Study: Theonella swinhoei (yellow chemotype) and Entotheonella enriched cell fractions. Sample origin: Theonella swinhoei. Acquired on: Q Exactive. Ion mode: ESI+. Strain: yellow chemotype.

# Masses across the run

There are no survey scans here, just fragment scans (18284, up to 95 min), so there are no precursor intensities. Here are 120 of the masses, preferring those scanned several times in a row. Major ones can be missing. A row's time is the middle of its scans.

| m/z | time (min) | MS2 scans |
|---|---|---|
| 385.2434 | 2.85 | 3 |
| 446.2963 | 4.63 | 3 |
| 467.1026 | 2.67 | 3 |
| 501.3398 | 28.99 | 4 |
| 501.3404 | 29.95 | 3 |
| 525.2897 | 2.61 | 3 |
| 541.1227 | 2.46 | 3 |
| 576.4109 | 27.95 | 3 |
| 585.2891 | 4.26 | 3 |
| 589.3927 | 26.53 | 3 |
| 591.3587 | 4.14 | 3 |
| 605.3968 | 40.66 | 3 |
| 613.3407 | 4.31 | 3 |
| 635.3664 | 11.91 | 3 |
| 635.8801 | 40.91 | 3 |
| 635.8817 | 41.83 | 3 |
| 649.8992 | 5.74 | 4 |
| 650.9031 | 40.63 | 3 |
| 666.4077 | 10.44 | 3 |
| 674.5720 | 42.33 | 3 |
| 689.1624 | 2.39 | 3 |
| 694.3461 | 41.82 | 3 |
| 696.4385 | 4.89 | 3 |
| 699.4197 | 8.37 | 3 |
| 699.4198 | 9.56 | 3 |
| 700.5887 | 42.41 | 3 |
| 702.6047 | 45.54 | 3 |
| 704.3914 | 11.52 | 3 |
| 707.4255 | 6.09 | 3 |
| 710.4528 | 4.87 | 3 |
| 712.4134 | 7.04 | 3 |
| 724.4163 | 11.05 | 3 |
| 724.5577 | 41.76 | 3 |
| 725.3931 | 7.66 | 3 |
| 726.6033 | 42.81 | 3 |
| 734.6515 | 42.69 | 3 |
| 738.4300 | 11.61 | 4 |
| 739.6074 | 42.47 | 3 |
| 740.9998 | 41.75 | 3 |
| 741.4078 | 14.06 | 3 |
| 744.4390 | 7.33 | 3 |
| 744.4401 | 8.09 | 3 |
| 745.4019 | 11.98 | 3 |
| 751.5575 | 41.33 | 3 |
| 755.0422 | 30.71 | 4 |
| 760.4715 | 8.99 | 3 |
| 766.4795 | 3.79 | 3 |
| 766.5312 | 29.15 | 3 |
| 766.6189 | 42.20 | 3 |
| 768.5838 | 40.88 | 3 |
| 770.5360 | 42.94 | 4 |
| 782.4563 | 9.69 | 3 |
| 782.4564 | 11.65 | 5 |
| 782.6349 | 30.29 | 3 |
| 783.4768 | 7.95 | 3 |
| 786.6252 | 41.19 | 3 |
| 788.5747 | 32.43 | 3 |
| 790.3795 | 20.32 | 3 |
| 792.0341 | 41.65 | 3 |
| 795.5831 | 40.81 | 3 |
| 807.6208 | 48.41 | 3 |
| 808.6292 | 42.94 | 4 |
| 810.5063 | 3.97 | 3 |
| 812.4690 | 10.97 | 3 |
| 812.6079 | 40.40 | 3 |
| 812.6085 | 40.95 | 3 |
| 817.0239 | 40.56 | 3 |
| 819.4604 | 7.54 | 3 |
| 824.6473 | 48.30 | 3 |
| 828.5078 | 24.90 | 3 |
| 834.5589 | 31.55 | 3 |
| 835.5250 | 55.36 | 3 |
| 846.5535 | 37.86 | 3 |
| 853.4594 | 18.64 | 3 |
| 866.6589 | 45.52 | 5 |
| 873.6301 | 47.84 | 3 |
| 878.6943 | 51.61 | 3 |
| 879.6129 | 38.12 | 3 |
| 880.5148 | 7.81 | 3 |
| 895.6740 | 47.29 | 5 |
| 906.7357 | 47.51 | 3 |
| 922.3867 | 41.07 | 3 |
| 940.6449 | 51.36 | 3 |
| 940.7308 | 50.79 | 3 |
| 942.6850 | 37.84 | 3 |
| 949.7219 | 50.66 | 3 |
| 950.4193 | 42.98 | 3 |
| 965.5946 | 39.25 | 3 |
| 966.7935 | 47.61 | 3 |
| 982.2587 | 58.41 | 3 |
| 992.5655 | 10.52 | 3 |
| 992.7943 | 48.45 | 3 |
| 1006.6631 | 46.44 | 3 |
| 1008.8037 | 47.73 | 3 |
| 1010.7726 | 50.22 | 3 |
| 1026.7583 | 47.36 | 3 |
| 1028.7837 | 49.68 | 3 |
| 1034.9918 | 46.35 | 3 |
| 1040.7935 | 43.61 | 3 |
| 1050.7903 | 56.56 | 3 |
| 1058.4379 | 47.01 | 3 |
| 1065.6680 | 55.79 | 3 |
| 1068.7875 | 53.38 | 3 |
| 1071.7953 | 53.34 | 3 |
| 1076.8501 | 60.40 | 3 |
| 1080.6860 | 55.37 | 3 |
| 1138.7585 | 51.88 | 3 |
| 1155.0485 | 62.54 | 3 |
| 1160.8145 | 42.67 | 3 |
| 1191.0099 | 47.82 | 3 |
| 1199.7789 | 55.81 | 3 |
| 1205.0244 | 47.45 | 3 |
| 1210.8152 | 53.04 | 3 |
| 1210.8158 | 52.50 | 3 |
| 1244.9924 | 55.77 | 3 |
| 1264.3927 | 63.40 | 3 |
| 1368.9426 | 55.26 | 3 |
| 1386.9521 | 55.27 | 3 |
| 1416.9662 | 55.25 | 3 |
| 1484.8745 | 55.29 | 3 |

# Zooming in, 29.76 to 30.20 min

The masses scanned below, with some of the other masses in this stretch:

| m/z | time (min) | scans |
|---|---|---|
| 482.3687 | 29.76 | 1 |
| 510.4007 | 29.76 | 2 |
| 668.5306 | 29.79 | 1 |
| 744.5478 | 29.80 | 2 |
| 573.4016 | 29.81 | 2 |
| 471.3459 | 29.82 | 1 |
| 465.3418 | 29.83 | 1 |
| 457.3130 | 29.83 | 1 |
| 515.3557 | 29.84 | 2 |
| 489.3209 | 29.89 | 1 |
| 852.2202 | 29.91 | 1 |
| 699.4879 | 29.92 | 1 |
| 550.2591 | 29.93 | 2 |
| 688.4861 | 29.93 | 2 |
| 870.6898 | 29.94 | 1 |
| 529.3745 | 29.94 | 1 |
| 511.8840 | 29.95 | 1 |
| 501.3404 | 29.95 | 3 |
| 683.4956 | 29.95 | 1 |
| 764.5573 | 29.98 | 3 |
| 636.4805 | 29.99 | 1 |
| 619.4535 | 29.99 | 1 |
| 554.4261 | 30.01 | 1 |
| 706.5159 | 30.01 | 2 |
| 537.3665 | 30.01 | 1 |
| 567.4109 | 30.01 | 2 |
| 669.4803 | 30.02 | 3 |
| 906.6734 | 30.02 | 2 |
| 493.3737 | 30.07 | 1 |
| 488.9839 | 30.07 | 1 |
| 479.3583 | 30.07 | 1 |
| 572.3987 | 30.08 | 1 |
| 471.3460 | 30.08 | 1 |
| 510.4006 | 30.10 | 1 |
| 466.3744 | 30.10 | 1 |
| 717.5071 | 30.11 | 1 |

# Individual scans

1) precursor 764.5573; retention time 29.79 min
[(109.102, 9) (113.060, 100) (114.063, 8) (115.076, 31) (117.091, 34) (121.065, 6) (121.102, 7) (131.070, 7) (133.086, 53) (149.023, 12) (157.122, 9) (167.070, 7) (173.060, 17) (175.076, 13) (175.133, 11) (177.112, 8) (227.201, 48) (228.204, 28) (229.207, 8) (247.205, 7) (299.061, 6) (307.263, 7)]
Ion formula probably C44H79NO7P+. (p = 0.51).
Assigned peaks: 307.263 = C20H35O2+; 247.205 = C17H27O+; 227.201 = C14H27O2+; 175.133 = C9H19O3+; 175.076 = C11H11O2+; 167.070 = C9H11O3+; 157.122 = C9H17O2+; 131.070 = C6H11O3+; 121.102 = C9H13+; 121.065 = C8H9O+; 117.091 = C6H13O2+; 115.076 = C6H11O2+; 113.060 = C6H9O2+; 109.102 = C8H13+

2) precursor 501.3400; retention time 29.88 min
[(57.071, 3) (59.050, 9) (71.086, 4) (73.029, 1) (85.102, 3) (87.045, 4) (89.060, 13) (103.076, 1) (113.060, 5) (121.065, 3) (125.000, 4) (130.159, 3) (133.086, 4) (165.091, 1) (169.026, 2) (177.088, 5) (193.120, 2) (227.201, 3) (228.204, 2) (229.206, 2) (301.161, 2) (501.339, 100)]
Ion formula probably C25H50NaO8+. Another ion of the same compound would help confirm this. (p = 0.62).
Assigned peaks: 501.339 = precursor; 301.161 = C13H26NaO6+; 227.201 = C14H27O2+; 193.120 = C10H18NaO2+; 121.065 = C8H9O+; 113.060 = C6H9O2+; 103.076 = C5H11O2+; 89.060 = C4H9O2+; 87.045 = C4H7O2+; 85.102 = C6H13+; 73.029 = C3H5O2+; 71.086 = C5H11+; 59.050 = C3H7O+; 57.071 = C4H9+

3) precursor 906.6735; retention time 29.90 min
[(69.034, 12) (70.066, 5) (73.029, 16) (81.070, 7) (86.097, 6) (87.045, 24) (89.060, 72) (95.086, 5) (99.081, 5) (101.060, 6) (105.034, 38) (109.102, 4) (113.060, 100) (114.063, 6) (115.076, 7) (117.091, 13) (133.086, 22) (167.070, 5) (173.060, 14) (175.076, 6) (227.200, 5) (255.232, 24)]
By mass alone: 89.060 C4H9O2+, 87.045 C4H7O2+, 86.097 C5H12N+, 81.070 C6H9+, 73.029 C3H5O2+.

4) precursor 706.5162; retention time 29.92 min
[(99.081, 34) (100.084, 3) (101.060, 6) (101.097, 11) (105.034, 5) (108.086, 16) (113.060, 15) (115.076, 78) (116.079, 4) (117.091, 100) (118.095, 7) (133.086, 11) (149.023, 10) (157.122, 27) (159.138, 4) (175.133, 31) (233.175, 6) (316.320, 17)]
Tentative formulas, best first: C41H73NO6P+, score 0.15.

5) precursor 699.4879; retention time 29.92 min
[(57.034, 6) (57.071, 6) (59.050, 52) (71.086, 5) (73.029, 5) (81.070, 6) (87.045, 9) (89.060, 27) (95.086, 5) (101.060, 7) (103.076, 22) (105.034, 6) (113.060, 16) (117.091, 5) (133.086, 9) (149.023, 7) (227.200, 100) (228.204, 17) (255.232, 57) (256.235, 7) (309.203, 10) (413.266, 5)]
Tentatively CCCCCCCCCCCC(=O)OCCOCCOCCOCCOCCOCCOCCOCCOCCOCCOCCOC or a related isomer (C35H70O13, [M+H]+). This scan alone may not settle the call. (p = 0.52).
Assigned peaks: 255.232 = C16H31O2+; 227.200 = C14H27O2+; 117.091 = C6H13O2+; 113.060 = C6H9O2+; 105.034 = C7H5O+; 103.076 = C5H11O2+; 101.060 = C5H9O2+; 95.086 = C7H11+; 89.060 = C4H9O2+; 87.045 = C4H7O2+; 81.070 = C6H9+; 73.029 = C3H5O2+; 71.086 = C5H11+; 59.050 = C3H7O+; 57.071 = C4H9+; 57.034 = C3H5O+

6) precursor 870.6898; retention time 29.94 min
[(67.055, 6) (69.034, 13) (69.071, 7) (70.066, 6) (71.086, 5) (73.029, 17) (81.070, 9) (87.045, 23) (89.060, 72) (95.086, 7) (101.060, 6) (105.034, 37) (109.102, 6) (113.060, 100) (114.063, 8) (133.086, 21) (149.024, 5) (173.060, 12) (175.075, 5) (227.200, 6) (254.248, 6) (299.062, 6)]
By mass alone: 89.060 C4H9O2+, 87.045 C4H7O2+, 81.070 C6H9+, 73.029 C3H5O2+, 71.086 C5H11+, 70.066 C4H8N+, 69.071 C5H9+, 67.055 C5H7+.

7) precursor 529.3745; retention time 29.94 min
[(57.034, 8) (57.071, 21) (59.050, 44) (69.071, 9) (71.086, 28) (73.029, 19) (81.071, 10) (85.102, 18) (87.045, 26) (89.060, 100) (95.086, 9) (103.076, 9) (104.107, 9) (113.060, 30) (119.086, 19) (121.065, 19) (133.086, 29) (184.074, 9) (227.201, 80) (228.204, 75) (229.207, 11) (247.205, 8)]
By mass alone: 104.107 C5H14NO+, 89.060 C4H9O2+, 87.045 C4H7O2+, 85.102 C6H13+, 81.071 C6H9+, 73.029 C3H5O2+, 71.086 C5H11+, 69.071 C5H9+, 59.050 C3H7O+, 57.071 C4H9+, 57.034 C3H5O+.

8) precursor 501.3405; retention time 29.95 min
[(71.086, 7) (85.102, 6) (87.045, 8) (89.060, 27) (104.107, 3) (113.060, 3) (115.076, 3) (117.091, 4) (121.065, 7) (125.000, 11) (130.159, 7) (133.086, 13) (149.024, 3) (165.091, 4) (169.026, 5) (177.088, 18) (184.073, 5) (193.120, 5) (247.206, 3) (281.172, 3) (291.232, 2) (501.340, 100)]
Ion formula probably C25H50NaO8+. Another ion of the same compound would help confirm this. (p = 0.60).
Assigned peaks: 501.340 = precursor; 291.232 = C17H32NaO2+; 281.172 = C14H26NaO4+; 193.120 = C10H18NaO2+; 121.065 = C8H9O+; 117.091 = C6H13O2+; 115.076 = C6H11O2+; 113.060 = C6H9O2+; 89.060 = C4H9O2+; 87.045 = C4H7O2+; 85.102 = C6H13+; 71.086 = C5H11+

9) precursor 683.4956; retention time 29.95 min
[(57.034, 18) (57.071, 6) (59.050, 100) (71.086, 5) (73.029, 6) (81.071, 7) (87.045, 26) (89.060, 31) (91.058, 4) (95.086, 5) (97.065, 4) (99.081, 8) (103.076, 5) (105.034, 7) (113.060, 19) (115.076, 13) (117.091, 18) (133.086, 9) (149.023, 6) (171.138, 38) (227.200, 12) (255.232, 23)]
By mass alone: 89.060 C4H9O2+, 87.045 C4H7O2+, 81.071 C6H9+, 73.029 C3H5O2+, 59.050 C3H7O+, 57.071 C4H9+, 57.034 C3H5O+.

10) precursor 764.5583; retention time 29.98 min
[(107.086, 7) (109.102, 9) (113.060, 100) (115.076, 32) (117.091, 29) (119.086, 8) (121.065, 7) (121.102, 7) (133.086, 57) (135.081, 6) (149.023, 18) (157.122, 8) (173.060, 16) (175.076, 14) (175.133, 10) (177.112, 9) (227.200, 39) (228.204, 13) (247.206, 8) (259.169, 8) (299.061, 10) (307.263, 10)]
Ion formula probably C44H79NO7P+. (p = 0.51).
Assigned peaks: 307.263 = C20H35O2+; 259.169 = C17H23O2+; 247.206 = C17H27O+; 227.200 = C14H27O2+; 175.133 = C9H19O3+; 175.076 = C11H11O2+; 157.122 = C9H17O2+; 135.081 = C9H11O+; 121.102 = C9H13+; 121.065 = C8H9O+; 119.086 = C9H11+; 117.091 = C6H13O2+; 115.076 = C6H11O2+; 113.060 = C6H9O2+; 109.102 = C8H13+; 107.086 = C8H11+

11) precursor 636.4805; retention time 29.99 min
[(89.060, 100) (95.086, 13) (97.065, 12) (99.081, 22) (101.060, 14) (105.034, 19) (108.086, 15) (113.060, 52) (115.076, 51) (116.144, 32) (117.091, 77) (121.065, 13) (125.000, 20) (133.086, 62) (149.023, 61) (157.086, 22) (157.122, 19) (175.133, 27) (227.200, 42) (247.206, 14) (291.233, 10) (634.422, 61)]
By mass alone: 116.144 C7H18N+, 89.060 C4H9O2+.

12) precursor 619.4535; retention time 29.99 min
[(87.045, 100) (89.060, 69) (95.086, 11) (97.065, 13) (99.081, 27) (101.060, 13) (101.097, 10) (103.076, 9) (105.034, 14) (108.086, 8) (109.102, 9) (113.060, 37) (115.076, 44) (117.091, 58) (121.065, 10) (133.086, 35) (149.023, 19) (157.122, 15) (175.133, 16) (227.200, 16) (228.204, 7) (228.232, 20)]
By mass alone: 89.060 C4H9O2+, 87.045 C4H7O2+.

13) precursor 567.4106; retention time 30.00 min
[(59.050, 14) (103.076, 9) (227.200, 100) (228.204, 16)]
Tentatively CCCCCCCCCCCC(=O)OCCOCCOCCOCCOCCOCCOCCOCCOC or a related isomer (C29H58O10, [M+H]+). (p = 0.69).
Assigned peaks: 227.200 = C14H27O2+; 103.076 = C5H11O2+; 59.050 = C3H7O+

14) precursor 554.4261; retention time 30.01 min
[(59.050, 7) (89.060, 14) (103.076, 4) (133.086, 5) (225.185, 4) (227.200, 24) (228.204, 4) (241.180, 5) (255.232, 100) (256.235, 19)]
Ion formula probably C28H60NO9+. (p = 0.61).
Candidates for C28H56O9 [M+NH4]+, with the chance of each: CCCCCCCCCCCCCC(=O)OCCOCCOCCOCCOCCOCCOCCO (0.59); something else (0.41)
Assigned peaks: 255.232 = C16H31O2+; 241.180 = C14H25O3+; 227.200 = C14H27O2+; 225.185 = C14H25O2+; 103.076 = C5H11O2+; 89.060 = C4H9O2+; 59.050 = C3H7O+

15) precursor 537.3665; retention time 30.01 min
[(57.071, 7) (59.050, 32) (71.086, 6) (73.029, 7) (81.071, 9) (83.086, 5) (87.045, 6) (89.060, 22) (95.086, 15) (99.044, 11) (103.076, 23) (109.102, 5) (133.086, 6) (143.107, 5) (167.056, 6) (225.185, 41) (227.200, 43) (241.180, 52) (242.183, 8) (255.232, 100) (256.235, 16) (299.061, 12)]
Tentative formulas, best first: C27H53O10+, score 0.13. By mass alone: 89.060 C4H9O2+, 87.045 C4H7O2+, 83.086 C6H11+, 81.071 C6H9+, 73.029 C3H5O2+, 71.086 C5H11+, 59.050 C3H7O+, 57.071 C4H9+.

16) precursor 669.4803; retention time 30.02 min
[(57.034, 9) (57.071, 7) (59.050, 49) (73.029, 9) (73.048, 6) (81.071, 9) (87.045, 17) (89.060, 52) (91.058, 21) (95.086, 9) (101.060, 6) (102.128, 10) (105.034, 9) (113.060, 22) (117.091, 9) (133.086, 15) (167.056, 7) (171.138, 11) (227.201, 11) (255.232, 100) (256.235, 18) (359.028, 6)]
By mass alone: 102.128 C6H16N+, 89.060 C4H9O2+, 87.045 C4H7O2+, 81.071 C6H9+, 73.029 C3H5O2+, 59.050 C3H7O+, 57.071 C4H9+, 57.034 C3H5O+.

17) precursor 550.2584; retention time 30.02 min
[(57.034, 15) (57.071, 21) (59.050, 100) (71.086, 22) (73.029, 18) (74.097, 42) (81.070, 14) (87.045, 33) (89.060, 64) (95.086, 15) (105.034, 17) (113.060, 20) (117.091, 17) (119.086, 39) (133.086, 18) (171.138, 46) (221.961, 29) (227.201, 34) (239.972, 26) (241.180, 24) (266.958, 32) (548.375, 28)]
By mass alone: 89.060 C4H9O2+, 87.045 C4H7O2+, 81.070 C6H9+, 74.097 C4H12N+, 73.029 C3H5O2+, 71.086 C5H11+, 59.050 C3H7O+, 57.071 C4H9+, 57.034 C3H5O+.

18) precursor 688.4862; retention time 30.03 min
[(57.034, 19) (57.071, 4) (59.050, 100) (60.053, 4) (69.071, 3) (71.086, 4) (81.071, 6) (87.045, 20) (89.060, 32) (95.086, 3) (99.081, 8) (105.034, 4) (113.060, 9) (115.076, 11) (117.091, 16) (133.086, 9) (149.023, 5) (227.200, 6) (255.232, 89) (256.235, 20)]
Tentative formulas, best first: C37H71NO8P+, score 0.11. By mass alone: 89.060 C4H9O2+, 87.045 C4H7O2+, 81.071 C6H9+, 59.050 C3H7O+, 57.034 C3H5O+.

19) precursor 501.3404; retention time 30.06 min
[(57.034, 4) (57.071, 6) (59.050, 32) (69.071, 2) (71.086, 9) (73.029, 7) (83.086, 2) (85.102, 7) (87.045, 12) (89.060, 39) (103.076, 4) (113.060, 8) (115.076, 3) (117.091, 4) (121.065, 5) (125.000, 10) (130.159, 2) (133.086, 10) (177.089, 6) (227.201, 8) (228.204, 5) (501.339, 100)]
By mass alone: 130.159 C8H20N+, 89.060 C4H9O2+, 87.045 C4H7O2+, 85.102 C6H13+, 73.029 C3H5O2+, 71.086 C5H11+, 69.071 C5H9+, 59.050 C3H7O+, 57.071 C4H9+, 57.034 C3H5O+.

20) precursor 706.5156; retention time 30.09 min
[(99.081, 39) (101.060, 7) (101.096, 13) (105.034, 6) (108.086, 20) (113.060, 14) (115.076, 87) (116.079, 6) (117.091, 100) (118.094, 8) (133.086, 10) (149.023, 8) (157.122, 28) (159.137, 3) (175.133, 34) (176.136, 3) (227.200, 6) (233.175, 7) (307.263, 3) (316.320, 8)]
Tentative formulas, best first: C41H73NO6P+, score 0.21.

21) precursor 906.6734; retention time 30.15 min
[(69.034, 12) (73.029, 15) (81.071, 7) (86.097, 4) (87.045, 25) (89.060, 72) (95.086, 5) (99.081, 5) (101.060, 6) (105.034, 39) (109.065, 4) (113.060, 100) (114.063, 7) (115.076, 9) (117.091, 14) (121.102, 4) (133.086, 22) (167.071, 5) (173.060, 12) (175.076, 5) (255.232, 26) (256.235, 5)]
By mass alone: 89.060 C4H9O2+, 87.045 C4H7O2+, 81.071 C6H9+, 73.029 C3H5O2+.

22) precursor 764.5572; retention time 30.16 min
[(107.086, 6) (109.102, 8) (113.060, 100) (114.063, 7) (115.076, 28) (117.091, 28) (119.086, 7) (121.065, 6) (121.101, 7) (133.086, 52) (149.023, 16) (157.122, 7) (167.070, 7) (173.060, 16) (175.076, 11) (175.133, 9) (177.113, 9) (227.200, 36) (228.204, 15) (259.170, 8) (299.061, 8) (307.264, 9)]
Ion formula probably C44H79NO7P+. (p = 0.51).
Assigned peaks: 307.264 = C20H35O2+; 259.170 = C17H23O2+; 227.200 = C14H27O2+; 175.133 = C9H19O3+; 175.076 = C11H11O2+; 167.070 = C9H11O3+; 157.122 = C9H17O2+; 121.101 = C9H13+; 121.065 = C8H9O+; 119.086 = C9H11+; 117.091 = C6H13O2+; 115.076 = C6H11O2+; 113.060 = C6H9O2+; 109.102 = C8H13+; 107.086 = C8H11+

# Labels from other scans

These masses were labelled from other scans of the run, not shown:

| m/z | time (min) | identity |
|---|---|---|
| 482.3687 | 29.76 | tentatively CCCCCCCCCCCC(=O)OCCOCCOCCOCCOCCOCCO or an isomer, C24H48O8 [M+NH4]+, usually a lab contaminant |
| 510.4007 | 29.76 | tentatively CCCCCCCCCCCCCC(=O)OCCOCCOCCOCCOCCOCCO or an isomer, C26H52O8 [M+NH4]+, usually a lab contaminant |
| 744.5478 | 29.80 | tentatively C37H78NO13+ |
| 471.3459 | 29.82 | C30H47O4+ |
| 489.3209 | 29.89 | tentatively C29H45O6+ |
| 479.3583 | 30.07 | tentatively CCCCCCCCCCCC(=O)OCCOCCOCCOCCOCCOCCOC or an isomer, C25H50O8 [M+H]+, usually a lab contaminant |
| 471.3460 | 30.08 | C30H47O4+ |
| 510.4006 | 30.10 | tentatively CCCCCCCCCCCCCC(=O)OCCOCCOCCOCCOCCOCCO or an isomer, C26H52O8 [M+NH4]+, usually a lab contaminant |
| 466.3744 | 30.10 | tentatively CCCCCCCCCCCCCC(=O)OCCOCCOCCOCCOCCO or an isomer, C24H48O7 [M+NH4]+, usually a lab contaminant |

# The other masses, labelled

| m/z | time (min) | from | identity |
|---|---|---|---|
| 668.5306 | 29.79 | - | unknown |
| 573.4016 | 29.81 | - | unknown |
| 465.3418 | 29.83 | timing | probably [M+H]+ of the molecule that gives 482.3687 (tentatively CCCCCCCCCCCC(=O)OCCOCCOCCOCCOCCOCCO or an isomer), usually a lab contaminant |
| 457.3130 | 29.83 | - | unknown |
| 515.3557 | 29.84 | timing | probably [M+Na]+ of the molecule that gives 510.4007 (tentatively CCCCCCCCCCCCCC(=O)OCCOCCOCCOCCOCCOCCO or an isomer), usually a lab contaminant |
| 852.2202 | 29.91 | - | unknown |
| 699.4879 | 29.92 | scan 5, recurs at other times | tentatively CCCCCCCCCCCC(=O)OCCOCCOCCOCCOCCOCCOCCOCCOCCOCCOCCOC or an isomer, C35H70O13 [M+H]+, usually a lab contaminant (perhaps background, or a peak's tail) |
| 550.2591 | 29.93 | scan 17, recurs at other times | unknown (perhaps background, or a peak's tail) |
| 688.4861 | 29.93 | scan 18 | unknown |
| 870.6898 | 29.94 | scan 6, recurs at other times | unknown (perhaps background, or a peak's tail) |
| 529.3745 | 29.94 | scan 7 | unknown |
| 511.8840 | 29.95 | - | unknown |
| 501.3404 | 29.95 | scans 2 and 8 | tentatively C25H50NaO8+ |
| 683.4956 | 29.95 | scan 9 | unknown |
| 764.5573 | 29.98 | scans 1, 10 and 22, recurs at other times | tentatively C44H79NO7P+ (perhaps background, or a peak's tail) |
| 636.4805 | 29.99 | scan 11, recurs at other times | unknown (perhaps background, or a peak's tail) |
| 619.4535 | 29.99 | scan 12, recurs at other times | unknown (perhaps background, or a peak's tail) |
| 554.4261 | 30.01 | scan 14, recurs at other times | tentatively C28H60NO9+ (perhaps background, or a peak's tail) |
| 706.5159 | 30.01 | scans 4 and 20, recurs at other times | unknown (perhaps background, or a peak's tail) |
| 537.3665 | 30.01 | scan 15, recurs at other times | unknown (perhaps background, or a peak's tail) |
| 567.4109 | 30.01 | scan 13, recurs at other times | tentatively CCCCCCCCCCCC(=O)OCCOCCOCCOCCOCCOCCOCCOCCOC or an isomer, C29H58O10 [M+H]+, usually a lab contaminant (perhaps background, or a peak's tail) |
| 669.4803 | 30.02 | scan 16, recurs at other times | unknown (perhaps background, or a peak's tail) |
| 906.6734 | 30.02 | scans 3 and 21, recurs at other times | unknown (perhaps background, or a peak's tail) |
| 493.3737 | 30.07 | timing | probably [M+H]+ of the molecule that gives 510.4006 (tentatively CCCCCCCCCCCCCC(=O)OCCOCCOCCOCCOCCOCCO or an isomer), usually a lab contaminant |
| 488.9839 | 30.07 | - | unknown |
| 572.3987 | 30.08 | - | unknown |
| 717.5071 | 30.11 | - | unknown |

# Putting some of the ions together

- At 29.76 min, 2 masses probably come from one molecule, tentatively CCCCCCCCCCCC(=O)OCCOCCOCCOCCOCCOCCO or an isomer (C24H48O8), usually a lab contaminant: 482.3687 [M+NH4]+ and 465.3418 [M+H]+.
- At 29.76 min, 2 masses probably come from one molecule, tentatively CCCCCCCCCCCCCC(=O)OCCOCCOCCOCCOCCOCCO or an isomer (C26H52O8), usually a lab contaminant: 510.4007 [M+NH4]+ and 515.3557 [M+Na]+.
- At 30.10 min, 2 masses probably come from one molecule, tentatively CCCCCCCCCCCCCC(=O)OCCOCCOCCOCCOCCOCCO or an isomer (C26H52O8), usually a lab contaminant: 510.4006 [M+NH4]+ and 493.3737 [M+H]+.